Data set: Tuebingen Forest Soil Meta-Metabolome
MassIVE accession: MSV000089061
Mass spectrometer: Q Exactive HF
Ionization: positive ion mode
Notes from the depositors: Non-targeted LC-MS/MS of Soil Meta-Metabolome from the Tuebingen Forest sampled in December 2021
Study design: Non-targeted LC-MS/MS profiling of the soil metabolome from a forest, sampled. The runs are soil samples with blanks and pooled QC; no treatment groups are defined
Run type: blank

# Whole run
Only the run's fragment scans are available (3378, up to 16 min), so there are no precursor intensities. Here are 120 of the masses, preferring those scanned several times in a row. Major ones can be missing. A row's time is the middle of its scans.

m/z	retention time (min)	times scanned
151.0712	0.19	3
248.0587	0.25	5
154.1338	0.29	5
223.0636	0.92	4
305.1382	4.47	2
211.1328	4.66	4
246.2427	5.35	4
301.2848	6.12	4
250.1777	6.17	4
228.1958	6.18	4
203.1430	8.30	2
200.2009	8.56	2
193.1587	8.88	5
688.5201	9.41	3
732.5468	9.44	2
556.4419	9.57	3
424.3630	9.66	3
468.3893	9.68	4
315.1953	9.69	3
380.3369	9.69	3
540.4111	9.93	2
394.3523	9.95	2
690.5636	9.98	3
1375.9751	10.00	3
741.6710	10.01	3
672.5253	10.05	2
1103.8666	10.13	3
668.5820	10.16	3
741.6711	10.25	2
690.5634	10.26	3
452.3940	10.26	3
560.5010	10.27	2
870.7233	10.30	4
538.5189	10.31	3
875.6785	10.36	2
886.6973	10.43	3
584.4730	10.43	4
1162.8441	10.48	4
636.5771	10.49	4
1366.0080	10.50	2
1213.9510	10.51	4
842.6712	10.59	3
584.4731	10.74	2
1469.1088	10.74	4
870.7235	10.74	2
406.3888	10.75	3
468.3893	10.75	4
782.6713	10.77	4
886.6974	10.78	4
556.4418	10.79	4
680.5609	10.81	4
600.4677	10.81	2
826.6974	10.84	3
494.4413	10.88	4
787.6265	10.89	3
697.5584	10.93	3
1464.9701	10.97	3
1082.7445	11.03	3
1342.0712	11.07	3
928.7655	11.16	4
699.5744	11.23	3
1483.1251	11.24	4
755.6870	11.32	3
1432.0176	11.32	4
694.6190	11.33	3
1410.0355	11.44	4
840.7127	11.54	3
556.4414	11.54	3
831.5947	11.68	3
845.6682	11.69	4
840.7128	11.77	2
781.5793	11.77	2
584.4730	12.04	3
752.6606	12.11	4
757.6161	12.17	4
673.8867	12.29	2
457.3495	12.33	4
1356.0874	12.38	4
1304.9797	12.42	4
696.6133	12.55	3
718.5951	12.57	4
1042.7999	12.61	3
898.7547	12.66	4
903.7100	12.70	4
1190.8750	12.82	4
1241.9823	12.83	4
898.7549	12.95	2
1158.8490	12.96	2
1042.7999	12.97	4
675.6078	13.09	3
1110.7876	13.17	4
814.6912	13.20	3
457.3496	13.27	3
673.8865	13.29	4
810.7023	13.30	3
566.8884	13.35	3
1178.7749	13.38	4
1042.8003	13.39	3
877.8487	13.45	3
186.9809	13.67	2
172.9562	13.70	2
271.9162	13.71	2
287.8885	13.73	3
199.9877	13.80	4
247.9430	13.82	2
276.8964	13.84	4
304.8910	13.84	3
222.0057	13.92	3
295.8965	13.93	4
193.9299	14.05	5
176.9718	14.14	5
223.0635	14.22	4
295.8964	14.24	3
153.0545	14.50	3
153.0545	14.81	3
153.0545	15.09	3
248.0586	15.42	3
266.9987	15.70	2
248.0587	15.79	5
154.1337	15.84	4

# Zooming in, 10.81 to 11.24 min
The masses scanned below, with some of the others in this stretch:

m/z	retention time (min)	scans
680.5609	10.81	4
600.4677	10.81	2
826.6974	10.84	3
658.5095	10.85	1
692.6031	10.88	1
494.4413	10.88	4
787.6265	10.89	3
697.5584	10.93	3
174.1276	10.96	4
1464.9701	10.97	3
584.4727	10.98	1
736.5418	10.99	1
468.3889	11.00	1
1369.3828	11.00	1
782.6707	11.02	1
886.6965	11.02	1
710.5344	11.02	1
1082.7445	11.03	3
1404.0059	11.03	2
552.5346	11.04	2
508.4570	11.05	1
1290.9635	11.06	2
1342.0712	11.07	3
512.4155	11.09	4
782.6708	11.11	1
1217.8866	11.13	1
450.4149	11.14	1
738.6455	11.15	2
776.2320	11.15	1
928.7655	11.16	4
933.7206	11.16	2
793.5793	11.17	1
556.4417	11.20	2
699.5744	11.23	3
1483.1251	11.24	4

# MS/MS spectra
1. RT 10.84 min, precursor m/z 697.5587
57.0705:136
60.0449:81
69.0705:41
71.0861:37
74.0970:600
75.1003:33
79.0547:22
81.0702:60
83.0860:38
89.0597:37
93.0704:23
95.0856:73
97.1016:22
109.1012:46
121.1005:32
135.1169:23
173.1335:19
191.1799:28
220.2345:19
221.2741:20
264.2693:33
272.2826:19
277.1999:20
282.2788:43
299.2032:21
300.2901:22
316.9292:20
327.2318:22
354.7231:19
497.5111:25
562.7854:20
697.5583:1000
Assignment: Low-mass fragments fit 109.1012 C8H13+, 95.0856 C7H11+, 89.0597 C4H9O2+, 83.0860 C6H11+, 81.0702 C6H9+, 74.0970 C4H12N+, 71.0861 C5H11+, 69.0705 C5H9+, 60.0449 C2H6NO+.

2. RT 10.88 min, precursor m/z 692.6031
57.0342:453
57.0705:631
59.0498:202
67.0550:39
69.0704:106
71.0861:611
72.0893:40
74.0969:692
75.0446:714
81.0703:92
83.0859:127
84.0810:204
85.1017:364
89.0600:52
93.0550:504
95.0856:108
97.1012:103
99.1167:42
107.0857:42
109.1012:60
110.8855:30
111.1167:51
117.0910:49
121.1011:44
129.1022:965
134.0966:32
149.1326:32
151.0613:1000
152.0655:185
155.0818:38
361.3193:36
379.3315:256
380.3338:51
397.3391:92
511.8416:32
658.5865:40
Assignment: Low-mass fragments fit 129.1022 C6H13N2O+, 111.1167 C8H15+, 109.1012 C8H13+, 97.1012 C7H13+, 95.0856 C7H11+, 93.0550 C3H9O3+, 89.0600 C4H9O2+, 85.1017 C6H13+, 84.0810 C5H10N+, 83.0859 C6H11+, 81.0703 C6H9+, 75.0446 C3H7O2+, 74.0969 C4H12N+, 71.0861 C5H11+, 69.0704 C5H9+. Possible markers: 84.0810 (lysine or pipecolate immonium).

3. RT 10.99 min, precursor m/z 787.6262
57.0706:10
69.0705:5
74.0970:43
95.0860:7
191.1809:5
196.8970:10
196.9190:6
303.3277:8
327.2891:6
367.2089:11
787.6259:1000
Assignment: Tentative composition C43H88NaO10+. Another ion of the same compound would help confirm this.

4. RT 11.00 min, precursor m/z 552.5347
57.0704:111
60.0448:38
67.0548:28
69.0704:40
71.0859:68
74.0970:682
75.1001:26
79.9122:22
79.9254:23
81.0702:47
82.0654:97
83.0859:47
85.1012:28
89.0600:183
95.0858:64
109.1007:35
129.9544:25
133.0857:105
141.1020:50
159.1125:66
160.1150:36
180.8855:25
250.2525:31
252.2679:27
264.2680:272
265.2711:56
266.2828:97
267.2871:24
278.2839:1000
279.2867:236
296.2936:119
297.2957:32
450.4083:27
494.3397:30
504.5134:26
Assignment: Tentative composition C35H70NO3+. The call may need more than this one scan.

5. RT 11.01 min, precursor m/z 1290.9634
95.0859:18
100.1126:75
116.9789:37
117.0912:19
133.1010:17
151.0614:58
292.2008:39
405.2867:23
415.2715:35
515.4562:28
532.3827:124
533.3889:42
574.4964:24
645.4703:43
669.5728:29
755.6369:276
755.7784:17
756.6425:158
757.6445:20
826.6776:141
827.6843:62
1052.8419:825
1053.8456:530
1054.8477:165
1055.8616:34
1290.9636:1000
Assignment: Low-mass fragments fit 151.0614 C6H7N4O+, 100.1126 C6H14N+.

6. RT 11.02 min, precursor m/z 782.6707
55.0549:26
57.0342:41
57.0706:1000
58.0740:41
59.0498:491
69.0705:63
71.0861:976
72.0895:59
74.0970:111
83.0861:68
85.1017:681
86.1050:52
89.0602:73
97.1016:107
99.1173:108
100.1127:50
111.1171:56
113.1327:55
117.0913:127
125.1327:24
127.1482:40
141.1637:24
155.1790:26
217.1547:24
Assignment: Ion C43H92NO10+, likely [M+NH4]+ of C43H88O10; structure open. (p = 0.78).
Peak assignments: 127.1482 C9H19+; 117.0913 C6H13O2+; 113.1327 C8H17+; 111.1171 C8H15+; 99.1173 C7H15+; 97.1016 C7H13+; 85.1017 C6H13+; 83.0861 C6H11+; 71.0861 C5H11+; 69.0705 C5H9+; 59.0498 C3H7O+; 57.0706 C4H9+; 57.0342 C3H5O+

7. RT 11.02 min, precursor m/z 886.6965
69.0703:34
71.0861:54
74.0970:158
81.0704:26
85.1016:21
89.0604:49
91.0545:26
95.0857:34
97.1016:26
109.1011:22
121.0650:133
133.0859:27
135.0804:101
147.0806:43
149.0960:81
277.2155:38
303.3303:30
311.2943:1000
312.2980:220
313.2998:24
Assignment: Ion C50H96NO11+, likely [M+NH4]+ of C50H92O11; structure open.

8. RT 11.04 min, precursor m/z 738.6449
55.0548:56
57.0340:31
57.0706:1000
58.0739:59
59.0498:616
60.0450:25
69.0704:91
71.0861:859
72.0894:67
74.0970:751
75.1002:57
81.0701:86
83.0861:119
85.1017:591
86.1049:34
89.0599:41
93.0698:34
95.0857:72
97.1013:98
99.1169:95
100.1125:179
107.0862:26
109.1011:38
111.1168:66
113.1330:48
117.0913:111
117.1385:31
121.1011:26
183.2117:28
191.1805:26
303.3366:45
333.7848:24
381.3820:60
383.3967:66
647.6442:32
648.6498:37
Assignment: Low-mass fragments fit 117.0913 C6H13O2+, 111.1168 C8H15+, 100.1125 C6H14N+, 99.1169 C7H15+, 97.1013 C7H13+, 95.0857 C7H11+, 85.1017 C6H13+, 83.0861 C6H11+, 81.0701 C6H9+, 74.0970 C4H12N+, 71.0861 C5H11+, 69.0704 C5H9+, 55.0548 C4H7+.

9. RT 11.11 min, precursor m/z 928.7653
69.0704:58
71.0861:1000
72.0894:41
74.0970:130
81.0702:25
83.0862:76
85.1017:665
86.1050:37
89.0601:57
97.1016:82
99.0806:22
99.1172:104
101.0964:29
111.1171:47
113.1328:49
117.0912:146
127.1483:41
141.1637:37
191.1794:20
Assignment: Low-mass fragments fit 117.0912 C6H13O2+, 99.1172 C7H15+, 97.1016 C7H13+, 89.0601 C4H9O2+, 85.1017 C6H13+, 83.0862 C6H11+, 74.0970 C4H12N+, 71.0861 C5H11+, 69.0704 C5H9+.

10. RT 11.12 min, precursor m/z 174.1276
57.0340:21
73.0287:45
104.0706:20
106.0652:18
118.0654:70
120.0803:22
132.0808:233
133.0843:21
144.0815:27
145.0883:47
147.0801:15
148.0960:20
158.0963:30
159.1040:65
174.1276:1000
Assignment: Likely 2,2,4-Trimethyl-1,2-dihydroquinoline, CC1=CC(C)(C)Nc2ccccc21 (C12H15N, [M+H]+). (p = 0.84). Likely class: Quinolines and derivatives.
Peak assignments: 174.1276 C12H16N+ (precursor); 159.1040 C11H13N+•; 158.0963 C11H12N+ loss of CH4; 145.0883 C10H11N+•; 144.0815 C10H10N+ loss of C2H6; 132.0808 C9H10N+ loss of C3H6; 120.0803 C8H10N+ loss of C4H6; 118.0654 C8H8N+ loss of C4H8; 106.0652 C7H8N+ loss of C5H8
Structure candidates for C12H15N [M+H]+, most likely first: 2,2,4-Trimethyl-1,2-dihydroquinoline, CC1=CC(C)(C)Nc2ccccc21 0.84; none of these 0.16

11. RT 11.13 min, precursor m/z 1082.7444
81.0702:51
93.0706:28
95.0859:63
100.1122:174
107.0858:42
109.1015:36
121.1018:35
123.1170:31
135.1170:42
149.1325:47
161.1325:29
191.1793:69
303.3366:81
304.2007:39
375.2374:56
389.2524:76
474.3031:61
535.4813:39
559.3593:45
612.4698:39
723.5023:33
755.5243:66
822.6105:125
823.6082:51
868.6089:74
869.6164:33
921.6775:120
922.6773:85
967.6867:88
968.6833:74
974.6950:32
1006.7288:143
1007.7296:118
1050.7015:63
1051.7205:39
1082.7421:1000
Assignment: Low-mass fragments fit 161.1325 C12H17+, 149.1325 C11H17+, 135.1170 C10H15+, 123.1170 C9H15+, 121.1018 C9H13+, 109.1015 C8H13+, 107.0858 C8H11+, 100.1122 C6H14N+, 95.0859 C7H11+, 93.0706 C7H9+, 81.0702 C6H9+.

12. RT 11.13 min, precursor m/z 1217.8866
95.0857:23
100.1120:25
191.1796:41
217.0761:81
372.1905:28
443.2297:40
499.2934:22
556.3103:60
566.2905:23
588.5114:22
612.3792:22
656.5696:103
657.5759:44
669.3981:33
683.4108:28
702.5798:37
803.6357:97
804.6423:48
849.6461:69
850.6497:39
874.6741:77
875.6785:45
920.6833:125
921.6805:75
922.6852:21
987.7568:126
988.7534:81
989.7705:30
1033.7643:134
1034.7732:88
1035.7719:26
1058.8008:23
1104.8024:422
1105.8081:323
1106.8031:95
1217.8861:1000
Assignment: Low-mass fragments fit 100.1120 C6H14N+, 95.0857 C7H11+.

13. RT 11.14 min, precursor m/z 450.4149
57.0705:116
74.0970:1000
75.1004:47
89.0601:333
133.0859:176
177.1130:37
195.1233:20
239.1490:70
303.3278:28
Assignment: Tentative composition C25H56NO5+. (p = 0.66).
Peak assignments: 57.0705 C4H9+

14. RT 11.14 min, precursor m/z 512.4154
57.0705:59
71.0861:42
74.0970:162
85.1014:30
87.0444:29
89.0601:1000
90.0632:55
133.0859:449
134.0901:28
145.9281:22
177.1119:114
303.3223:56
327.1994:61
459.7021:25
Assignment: [M+NH4]+ of C26H54O8; a weak lead is Dodecylheptaglycol, CCCCCCCCCCCCOCCOCCOCCOCCOCCOCCOCCO or something close to it. (p = 0.58).
Peak assignments: 177.1119 C8H17O4+; 133.0859 C6H13O3+; 89.0601 C4H9O2+; 71.0861 C5H11+; 57.0705 C4H9+

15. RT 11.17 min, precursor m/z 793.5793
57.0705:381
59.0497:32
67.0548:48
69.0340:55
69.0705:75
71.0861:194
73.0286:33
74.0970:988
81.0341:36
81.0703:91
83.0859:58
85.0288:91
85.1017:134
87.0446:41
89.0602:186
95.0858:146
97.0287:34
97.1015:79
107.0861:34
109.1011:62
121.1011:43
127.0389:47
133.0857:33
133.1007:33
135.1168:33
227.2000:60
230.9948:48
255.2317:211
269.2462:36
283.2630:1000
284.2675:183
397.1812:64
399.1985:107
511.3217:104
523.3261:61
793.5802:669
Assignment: Low-mass fragments fit 109.1011 C8H13+, 97.1015 C7H13+, 95.0858 C7H11+, 89.0602 C4H9O2+, 85.1017 C6H13+, 85.0288 C4H5O2+, 83.0859 C6H11+, 81.0703 C6H9+, 74.0970 C4H12N+, 71.0861 C5H11+, 69.0705 C5H9+, 69.0340 C4H5O+. Possible markers: 89.0602 (polyethylene glycol unit).

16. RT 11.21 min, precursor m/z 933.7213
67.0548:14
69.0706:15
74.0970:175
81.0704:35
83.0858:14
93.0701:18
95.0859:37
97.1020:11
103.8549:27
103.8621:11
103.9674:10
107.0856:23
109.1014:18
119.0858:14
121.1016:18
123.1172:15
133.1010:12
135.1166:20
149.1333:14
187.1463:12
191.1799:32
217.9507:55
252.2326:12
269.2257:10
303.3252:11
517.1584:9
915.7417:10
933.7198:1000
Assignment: Low-mass fragments fit 149.1333 C11H17+, 123.1172 C9H15+, 121.1016 C9H13+, 119.0858 C9H11+, 109.1014 C8H13+, 107.0856 C8H11+, 95.0859 C7H11+, 93.0701 C7H9+, 83.0858 C6H11+, 81.0704 C6H9+, 74.0970 C4H12N+, 67.0548 C5H7+.

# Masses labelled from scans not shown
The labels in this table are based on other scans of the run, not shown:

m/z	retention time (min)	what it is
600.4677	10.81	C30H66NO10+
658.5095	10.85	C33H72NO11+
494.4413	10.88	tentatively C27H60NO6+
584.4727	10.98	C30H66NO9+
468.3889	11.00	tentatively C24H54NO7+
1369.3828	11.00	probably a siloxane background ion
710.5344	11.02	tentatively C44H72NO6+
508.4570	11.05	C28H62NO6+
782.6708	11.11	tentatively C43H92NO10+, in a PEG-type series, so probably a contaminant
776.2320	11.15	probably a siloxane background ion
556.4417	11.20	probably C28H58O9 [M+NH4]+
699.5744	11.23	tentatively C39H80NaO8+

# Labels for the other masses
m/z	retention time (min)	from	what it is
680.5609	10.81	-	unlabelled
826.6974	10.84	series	probably an ethoxylated polymer, one of a series with steps of C2H4O
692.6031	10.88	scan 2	unlabelled
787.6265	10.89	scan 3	tentatively C43H88NaO10+
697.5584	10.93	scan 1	unlabelled
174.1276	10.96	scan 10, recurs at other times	likely 2,2,4-Trimethyl-1,2-dihydroquinoline, C12H15N [M+H]+, usually a lab contaminant (perhaps background, or a peak's tail)
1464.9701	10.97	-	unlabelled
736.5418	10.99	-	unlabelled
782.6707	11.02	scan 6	probably C43H88O10 [M+NH4]+, in a PEG-type series, so probably a contaminant
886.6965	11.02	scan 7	probably C50H92O11 [M+NH4]+
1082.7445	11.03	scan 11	unlabelled
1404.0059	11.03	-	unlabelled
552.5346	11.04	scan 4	tentatively C35H70NO3+
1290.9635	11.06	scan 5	unlabelled
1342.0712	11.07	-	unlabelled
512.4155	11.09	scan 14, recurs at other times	tentatively Dodecylheptaglycol or an isomer, C26H54O8 [M+NH4]+, usually a lab contaminant (perhaps background, or a peak's tail)
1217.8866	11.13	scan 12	unlabelled
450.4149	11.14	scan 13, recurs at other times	tentatively C25H56NO5+ (perhaps background, or a peak's tail)
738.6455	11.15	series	probably an ethoxylated polymer, one of a series with steps of C2H4O
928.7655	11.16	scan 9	unlabelled
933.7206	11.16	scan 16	unlabelled
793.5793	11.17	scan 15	unlabelled
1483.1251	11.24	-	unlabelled